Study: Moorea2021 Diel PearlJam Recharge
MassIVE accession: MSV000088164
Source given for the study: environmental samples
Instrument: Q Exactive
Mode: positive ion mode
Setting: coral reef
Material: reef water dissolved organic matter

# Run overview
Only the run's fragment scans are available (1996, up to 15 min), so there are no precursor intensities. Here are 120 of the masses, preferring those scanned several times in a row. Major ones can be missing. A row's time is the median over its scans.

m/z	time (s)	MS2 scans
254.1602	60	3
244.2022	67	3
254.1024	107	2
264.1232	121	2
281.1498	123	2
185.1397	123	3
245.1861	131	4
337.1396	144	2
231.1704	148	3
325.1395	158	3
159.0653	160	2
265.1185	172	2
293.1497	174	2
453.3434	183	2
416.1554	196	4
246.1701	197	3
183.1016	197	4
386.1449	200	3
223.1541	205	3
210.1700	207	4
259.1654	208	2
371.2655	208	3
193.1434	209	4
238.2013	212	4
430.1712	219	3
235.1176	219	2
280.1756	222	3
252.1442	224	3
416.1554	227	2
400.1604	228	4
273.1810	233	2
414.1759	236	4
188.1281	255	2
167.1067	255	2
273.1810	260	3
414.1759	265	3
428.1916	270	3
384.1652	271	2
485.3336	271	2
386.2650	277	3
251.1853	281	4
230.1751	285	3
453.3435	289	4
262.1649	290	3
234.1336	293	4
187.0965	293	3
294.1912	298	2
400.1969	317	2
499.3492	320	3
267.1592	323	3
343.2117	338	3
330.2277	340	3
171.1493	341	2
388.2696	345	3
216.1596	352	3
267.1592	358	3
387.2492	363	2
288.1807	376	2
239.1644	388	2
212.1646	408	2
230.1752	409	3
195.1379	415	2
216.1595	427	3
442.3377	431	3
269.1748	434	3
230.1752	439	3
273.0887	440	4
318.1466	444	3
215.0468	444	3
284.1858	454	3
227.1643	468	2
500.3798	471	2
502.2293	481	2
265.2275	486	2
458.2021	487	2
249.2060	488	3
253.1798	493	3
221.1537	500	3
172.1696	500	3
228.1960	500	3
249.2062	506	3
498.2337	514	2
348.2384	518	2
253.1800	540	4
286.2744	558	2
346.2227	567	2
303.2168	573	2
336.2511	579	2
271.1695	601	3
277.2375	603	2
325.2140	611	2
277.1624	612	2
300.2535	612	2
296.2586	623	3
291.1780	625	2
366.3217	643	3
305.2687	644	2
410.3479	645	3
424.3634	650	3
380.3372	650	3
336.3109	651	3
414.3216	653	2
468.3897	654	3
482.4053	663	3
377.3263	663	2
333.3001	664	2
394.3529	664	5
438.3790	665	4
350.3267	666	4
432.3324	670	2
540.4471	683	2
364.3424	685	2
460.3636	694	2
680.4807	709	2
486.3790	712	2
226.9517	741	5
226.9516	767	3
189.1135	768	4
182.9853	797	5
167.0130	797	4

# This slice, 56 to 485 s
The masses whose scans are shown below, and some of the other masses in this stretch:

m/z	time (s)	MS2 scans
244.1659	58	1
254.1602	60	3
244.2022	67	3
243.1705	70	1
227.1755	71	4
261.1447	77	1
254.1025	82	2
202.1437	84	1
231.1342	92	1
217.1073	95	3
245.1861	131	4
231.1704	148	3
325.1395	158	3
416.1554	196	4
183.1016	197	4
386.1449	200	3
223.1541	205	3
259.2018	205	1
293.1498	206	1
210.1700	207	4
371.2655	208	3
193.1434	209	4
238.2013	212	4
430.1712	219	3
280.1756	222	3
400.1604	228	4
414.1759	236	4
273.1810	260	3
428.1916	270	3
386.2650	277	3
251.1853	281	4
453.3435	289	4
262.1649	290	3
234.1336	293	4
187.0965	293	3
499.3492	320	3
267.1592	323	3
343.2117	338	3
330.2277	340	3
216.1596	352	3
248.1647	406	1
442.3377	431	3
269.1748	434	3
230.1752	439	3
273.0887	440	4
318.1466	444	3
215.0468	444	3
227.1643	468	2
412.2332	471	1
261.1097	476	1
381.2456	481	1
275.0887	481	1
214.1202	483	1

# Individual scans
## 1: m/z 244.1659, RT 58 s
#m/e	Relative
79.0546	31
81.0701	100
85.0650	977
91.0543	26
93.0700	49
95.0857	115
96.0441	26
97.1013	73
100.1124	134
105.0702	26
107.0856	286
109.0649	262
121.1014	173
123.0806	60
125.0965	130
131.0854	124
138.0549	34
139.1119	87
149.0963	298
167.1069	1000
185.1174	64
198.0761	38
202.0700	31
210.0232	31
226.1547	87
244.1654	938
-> Tentative composition C11H22N3O3+. Estimated probability 0.75.
Fragment ions:
- 244.1654: C11H22N3O3+ (precursor)
- 226.1547: C11H20N3O2+
- 185.1174: C10H17O3+
- 167.1069: C10H15O2+
- 149.0963: C10H13O+
- 139.1119: C9H15O+
- 131.0854: C10H11+
- 125.0965: C8H13O+
- 123.0806: C8H11O+
- 121.1014: C9H13+
- 109.0649: C7H9O+
- 107.0856: C8H11+
- 100.1124: C6H14N+
- 97.1013: C7H13+
- 95.0857: C7H11+
- 93.0700: C7H9+
- 85.0650: C5H9O+
- 81.0701: C6H9+

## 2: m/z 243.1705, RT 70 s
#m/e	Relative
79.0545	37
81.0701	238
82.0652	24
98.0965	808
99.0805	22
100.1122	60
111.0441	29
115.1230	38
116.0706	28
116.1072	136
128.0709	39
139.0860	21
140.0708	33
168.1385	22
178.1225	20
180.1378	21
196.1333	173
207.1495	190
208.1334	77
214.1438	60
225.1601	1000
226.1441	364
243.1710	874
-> Ion formula C12H23N2O3+; adduct and structure open. Estimated probability 0.99.
Fragment ions:
- 243.1710: C12H23N2O3+ (precursor)
- 226.1441: C12H20NO3+
- 225.1601: C12H21N2O2+
- 214.1438: C11H20NO3+
- 208.1334: C12H18NO2+
- 207.1495: C12H19N2O+
- 196.1333: C11H18NO2+
- 116.1072: C6H14NO+
- 100.1122: C6H14N+
- 98.0965: C6H12N+
- 81.0701: C6H9+

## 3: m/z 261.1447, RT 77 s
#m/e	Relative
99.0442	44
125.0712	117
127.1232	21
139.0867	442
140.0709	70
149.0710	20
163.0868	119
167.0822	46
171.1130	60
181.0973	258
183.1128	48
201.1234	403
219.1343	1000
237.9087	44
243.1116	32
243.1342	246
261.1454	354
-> Ion C11H21N2O5+, likely [M+H]+ of C11H20N2O5; structure open. Estimated probability 0.80.
Possible structures for C11H20N2O5 [M+H]+ (probability):
- 0.12 pochonicine, CC(=O)NCC1C(O)C(O)C2C(O)CC(CO)N12
- 0.88 none of these
Fragment ions:
- 261.1454: C11H21N2O5+ (precursor)
- 243.1342: C11H19N2O4+
- 219.1343: C9H19N2O4+
- 201.1234: C9H17N2O3+
- 183.1128: C9H15N2O2+
- 181.0973: C9H13N2O2+
- 171.1130: C8H15N2O2+
- 167.0822: C8H11N2O2+
- 163.0868: C9H11N2O+
- 140.0709: C7H10NO2+
- 139.0867: C7H11N2O+
- 125.0712: C6H9N2O+
- 99.0442: C5H7O2+

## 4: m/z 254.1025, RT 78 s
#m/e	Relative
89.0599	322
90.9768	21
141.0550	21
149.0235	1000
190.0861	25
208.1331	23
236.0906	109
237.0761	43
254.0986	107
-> Ion formula C12H16NO5+; adduct and structure open. Estimated probability 0.99.
Fragment ions:
- 237.0761: C12H13O5+
- 149.0235: C8H5O3+
- 89.0599: C4H9O2+

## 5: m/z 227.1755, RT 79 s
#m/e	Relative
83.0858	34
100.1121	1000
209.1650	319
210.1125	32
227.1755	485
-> Ion formula C12H23N2O2+; adduct and structure open. Estimated probability 1.00.
Fragment ions:
- 227.1755: C12H23N2O2+ (precursor)
- 209.1650: C12H21N2O+
- 100.1121: C6H14N+

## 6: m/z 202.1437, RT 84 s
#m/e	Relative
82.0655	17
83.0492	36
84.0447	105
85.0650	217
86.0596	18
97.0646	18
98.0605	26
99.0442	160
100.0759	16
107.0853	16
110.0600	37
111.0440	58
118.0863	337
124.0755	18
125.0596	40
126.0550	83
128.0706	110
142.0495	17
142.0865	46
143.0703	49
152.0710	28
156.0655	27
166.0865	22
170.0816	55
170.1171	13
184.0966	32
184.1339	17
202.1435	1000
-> Ion C10H20NO3+, likely [M+H]+ of C10H19NO3; structure open. Estimated probability 0.75.
Fragment ions:
- 202.1435: C10H20NO3+ (precursor)
- 184.1339: C10H18NO2+
- 143.0703: C7H11O3+
- 142.0865: C7H12NO2+
- 128.0706: C6H10NO2+
- 125.0596: C7H9O2+
- 124.0755: C7H10NO+
- 118.0863: C5H12NO2+
- 111.0440: C6H7O2+
- 110.0600: C6H8NO+
- 107.0853: C8H11+
- 100.0759: C5H10NO+
- 99.0442: C5H7O2+
- 98.0605: C5H8NO+
- 97.0646: C6H9O+
- 86.0596: C4H8NO+
- 85.0650: C5H9O+
- 84.0447: C4H6NO+
- 83.0492: C5H7O+
- 82.0655: C5H8N+

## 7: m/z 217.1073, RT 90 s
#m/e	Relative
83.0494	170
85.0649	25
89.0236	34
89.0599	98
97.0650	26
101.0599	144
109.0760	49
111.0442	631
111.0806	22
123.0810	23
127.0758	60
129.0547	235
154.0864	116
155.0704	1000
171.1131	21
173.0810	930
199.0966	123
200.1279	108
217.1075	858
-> Ion formula C10H17O5+; adduct and structure open. Estimated probability 0.99.
Fragment ions:
- 217.1075: C10H17O5+ (precursor)
- 199.0966: C10H15O4+
- 173.0810: C8H13O4+
- 155.0704: C8H11O3+
- 129.0547: C6H9O3+
- 127.0758: C7H11O2+
- 111.0442: C6H7O2+
- 101.0599: C5H9O2+
- 89.0599: C4H9O2+
- 83.0494: C5H7O+

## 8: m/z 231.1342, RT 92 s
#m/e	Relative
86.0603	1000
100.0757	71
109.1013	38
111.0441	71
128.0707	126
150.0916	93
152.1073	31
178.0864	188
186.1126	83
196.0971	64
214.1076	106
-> Ion C10H19N2O4+, likely [M+H]+ of C10H18N2O4; structure open. Estimated probability 0.93. Likely class: Carboxylic acids and derivatives.
Fragment ions:
- 214.1076: C10H16NO4+
- 196.0971: C10H14NO3+
- 186.1126: C9H16NO3+
- 178.0864: C10H12NO2+
- 150.0916: C9H12NO+
- 128.0707: C6H10NO2+
- 111.0441: C6H7O2+
- 100.0757: C5H10NO+
- 86.0603: C4H8NO+

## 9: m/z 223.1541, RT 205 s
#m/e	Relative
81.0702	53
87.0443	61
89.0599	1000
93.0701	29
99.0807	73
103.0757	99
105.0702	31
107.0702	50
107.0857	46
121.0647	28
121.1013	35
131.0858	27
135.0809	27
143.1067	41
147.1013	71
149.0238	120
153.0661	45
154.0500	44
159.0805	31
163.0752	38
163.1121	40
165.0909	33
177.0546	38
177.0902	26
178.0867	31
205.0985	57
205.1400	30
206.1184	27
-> Ion C10H23O5+, likely [M+H]+ of C10H22O5; structure open. Estimated probability 0.97. Likely class: Organooxygen compounds.
Fragment ions:
- 147.1013: C7H15O3+
- 143.1067: C8H15O2+
- 107.0857: C8H11+
- 107.0702: C4H11O3+
- 103.0757: C5H11O2+
- 99.0807: C6H11O+
- 89.0599: C4H9O2+
- 87.0443: C4H7O2+
- 81.0702: C6H9+

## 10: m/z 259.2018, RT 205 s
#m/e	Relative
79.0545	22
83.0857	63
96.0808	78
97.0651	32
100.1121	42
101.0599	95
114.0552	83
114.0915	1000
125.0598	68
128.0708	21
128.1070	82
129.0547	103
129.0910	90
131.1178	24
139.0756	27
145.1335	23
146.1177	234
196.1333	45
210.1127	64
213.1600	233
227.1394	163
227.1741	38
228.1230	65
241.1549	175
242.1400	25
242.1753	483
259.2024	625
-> Ion C13H27N2O3+, likely [M+H]+ of C13H26N2O3; structure open. Estimated probability 0.99.
Fragment ions:
- 259.2024: C13H27N2O3+ (precursor)
- 242.1753: C13H24NO3+
- 213.1600: C11H21N2O2+
- 196.1333: C11H18NO2+
- 146.1177: C7H16NO2+
- 129.0910: C7H13O2+
- 129.0547: C6H9O3+
- 128.1070: C7H14NO+
- 125.0598: C7H9O2+
- 114.0915: C6H12NO+
- 114.0552: C5H8NO2+
- 101.0599: C5H9O2+
- 100.1121: C6H14N+
- 96.0808: C6H10N+
- 83.0857: C6H11+

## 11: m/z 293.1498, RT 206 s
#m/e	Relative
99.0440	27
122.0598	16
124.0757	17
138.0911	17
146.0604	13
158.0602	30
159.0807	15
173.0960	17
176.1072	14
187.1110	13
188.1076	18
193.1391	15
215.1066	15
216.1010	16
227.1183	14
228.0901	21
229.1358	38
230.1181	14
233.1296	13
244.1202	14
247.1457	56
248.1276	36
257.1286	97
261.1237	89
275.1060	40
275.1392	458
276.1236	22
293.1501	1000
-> Ion formula C15H21N2O4+; adduct and structure open. Estimated probability 1.00.
Fragment ions:
- 293.1501: C15H21N2O4+ (precursor)
- 276.1236: C15H18NO4+
- 275.1392: C15H19N2O3+
- 261.1237: C14H17N2O3+
- 257.1286: C15H17N2O2+
- 248.1276: C14H18NO3+
- 158.0602: C10H8NO+
- 99.0440: C5H7O2+

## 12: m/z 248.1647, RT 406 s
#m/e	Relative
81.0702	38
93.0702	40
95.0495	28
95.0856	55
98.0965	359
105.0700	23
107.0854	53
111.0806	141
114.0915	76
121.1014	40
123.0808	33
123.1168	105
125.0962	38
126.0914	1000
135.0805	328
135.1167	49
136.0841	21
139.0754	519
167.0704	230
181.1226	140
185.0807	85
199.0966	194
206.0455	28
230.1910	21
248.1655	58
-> Formula candidates: C15H22NO2+, score 0.68. Top candidate: [M+H]+ of C15H21NO2. Assuming C15H22NO2+: assigned ions: 181.1226 C11H17O2+, 139.0754 C8H11O2+, 135.1167 C10H15+, 135.0805 C9H11O+, 126.0914 C7H12NO+, 123.1168 C9H15+, 114.0915 C6H12NO+, 111.0806 C7H11O+, 107.0854 C8H11+, 98.0965 C6H12N+, 95.0856 C7H11+. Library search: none.

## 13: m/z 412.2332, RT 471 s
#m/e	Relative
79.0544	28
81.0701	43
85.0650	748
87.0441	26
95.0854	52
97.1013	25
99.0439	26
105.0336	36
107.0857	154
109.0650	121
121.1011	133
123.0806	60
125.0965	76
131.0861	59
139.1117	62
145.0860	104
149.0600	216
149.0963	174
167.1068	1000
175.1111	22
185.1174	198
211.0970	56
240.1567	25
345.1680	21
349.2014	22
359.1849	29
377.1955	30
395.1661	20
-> Ion C21H34NO7+, likely [M+NH4]+ of C21H30O7; structure open. Estimated probability 0.87.
Fragment ions:
- 211.0970: C11H15O4+
- 185.1174: C10H17O3+
- 167.1068: C10H15O2+
- 149.0963: C10H13O+
- 149.0600: C9H9O2+
- 145.0860: C7H13O3+
- 139.1117: C9H15O+
- 131.0861: C10H11+
- 125.0965: C8H13O+
- 123.0806: C8H11O+
- 121.1011: C9H13+
- 109.0650: C7H9O+
- 107.0857: C8H11+
- 95.0854: C7H11+
- 85.0650: C5H9O+
- 81.0701: C6H9+

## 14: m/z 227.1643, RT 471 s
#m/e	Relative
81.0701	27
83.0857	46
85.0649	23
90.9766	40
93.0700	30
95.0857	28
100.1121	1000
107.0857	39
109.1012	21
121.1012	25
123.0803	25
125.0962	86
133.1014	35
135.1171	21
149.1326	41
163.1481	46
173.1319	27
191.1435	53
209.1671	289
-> Ion C13H23O3+, likely [M+H]+ of C13H22O3; structure open. Some main peaks are unassigned, so the spectrum may be mixed.

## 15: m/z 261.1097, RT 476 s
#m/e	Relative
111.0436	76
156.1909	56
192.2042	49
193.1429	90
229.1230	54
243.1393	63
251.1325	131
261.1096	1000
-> Ion formula C13H18NaO4+; adduct and structure open. Another ion of the same compound would help confirm this.

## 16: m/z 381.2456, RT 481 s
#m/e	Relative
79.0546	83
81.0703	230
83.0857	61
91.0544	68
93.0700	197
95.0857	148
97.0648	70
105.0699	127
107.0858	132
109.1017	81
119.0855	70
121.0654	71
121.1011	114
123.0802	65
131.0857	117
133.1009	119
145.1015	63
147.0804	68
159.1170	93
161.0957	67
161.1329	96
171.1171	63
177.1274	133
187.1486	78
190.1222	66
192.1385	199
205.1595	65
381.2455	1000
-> By mass alone: 171.1171 C13H15+, 161.1329 C12H17+, 159.1170 C12H15+, 145.1015 C11H13+, 133.1009 C10H13+, 131.0857 C10H11+, 123.0802 C8H11O+, 121.1011 C9H13+, 121.0654 C8H9O+, 119.0855 C9H11+, 109.1017 C8H13+, 107.0858 C8H11+, 105.0699 C8H9+, 97.0648 C6H9O+, 95.0857 C7H11+, 93.0700 C7H9+, 91.0544 C7H7+, 83.0857 C6H11+, 81.0703 C6H9+, 79.0546 C6H7+. Commonly read as 91.0544 (benzyl or tropylium), though other structures fit. No formula scored well. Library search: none.

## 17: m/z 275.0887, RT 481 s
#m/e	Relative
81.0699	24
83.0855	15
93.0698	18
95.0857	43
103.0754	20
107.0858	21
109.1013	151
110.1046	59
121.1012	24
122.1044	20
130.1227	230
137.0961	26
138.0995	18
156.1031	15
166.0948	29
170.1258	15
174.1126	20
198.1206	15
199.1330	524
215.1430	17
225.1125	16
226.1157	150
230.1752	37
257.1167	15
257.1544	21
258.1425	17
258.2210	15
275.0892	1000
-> Ion formula C13H16NaO5+; adduct and structure open. Another ion of the same compound would help confirm this.

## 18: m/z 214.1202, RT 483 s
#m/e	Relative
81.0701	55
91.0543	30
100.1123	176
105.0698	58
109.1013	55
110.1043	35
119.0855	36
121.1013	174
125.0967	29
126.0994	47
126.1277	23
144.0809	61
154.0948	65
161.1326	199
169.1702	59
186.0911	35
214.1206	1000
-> Tentative composition C12H17NNaO+. A better scan would help confirm this. Estimated probability 0.79.
Fragment ions:
- 214.1206: C12H17NNaO+ (precursor)
- 161.1326: C12H17+
- 144.0809: C10H10N+
- 126.1277: C8H16N+
- 125.0967: C8H13O+
- 121.1013: C9H13+
- 119.0855: C9H11+
- 109.1013: C8H13+
- 105.0698: C8H9+
- 100.1123: C6H14N+
- 91.0543: C7H7+
- 81.0701: C6H9+

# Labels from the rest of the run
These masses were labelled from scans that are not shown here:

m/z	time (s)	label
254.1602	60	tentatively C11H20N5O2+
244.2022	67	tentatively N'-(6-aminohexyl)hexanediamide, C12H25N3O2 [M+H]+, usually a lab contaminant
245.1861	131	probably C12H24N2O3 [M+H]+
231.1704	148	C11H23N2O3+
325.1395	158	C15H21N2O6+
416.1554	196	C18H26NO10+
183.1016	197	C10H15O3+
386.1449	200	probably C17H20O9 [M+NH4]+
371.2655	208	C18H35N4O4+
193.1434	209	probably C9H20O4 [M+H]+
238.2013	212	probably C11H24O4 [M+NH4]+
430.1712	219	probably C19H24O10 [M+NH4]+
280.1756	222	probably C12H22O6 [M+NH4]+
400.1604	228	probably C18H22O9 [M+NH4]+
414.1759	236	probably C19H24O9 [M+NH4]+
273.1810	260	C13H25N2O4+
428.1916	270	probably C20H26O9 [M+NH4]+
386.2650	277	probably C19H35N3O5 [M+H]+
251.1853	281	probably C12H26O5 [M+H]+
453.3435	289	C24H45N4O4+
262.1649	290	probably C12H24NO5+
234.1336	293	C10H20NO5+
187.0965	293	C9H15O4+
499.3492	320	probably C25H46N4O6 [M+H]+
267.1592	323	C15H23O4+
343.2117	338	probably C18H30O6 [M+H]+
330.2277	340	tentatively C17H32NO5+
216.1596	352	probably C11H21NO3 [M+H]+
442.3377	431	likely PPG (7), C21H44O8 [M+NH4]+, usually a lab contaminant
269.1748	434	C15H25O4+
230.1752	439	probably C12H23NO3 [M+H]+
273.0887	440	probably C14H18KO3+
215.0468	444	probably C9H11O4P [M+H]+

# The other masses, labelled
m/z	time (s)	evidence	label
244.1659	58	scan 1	tentatively C11H22N3O3+
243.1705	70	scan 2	C12H23N2O3+
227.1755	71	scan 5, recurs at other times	C12H23N2O2+ (perhaps background, or a peak's tail)
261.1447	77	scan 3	probably C11H20N2O5 [M+H]+
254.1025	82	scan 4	C12H16NO5+
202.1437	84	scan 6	probably C10H19NO3 [M+H]+
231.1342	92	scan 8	probably C10H18N2O4 [M+H]+
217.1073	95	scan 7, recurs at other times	C10H17O5+ (perhaps background, or a peak's tail)
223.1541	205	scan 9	probably C10H22O5 [M+H]+
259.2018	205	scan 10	probably C13H26N2O3 [M+H]+
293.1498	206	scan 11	C15H21N2O4+
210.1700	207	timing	probably [M+NH4]+ of the molecule that gives 193.1434 (C9H20O4)
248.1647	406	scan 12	unassigned
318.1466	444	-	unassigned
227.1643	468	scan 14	probably C13H22O3 [M+H]+ (the spectrum may be mixed)
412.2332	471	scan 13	probably C21H30O7 [M+NH4]+
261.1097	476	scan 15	probably C13H18NaO4+
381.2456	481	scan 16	unassigned
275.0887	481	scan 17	probably C13H16NaO5+
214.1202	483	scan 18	tentatively C12H17NNaO+

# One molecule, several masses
- At 209 s, 2 masses probably come from one molecule, C9H20O4: 193.1434 [M+H]+ and 210.1700 [M+NH4]+.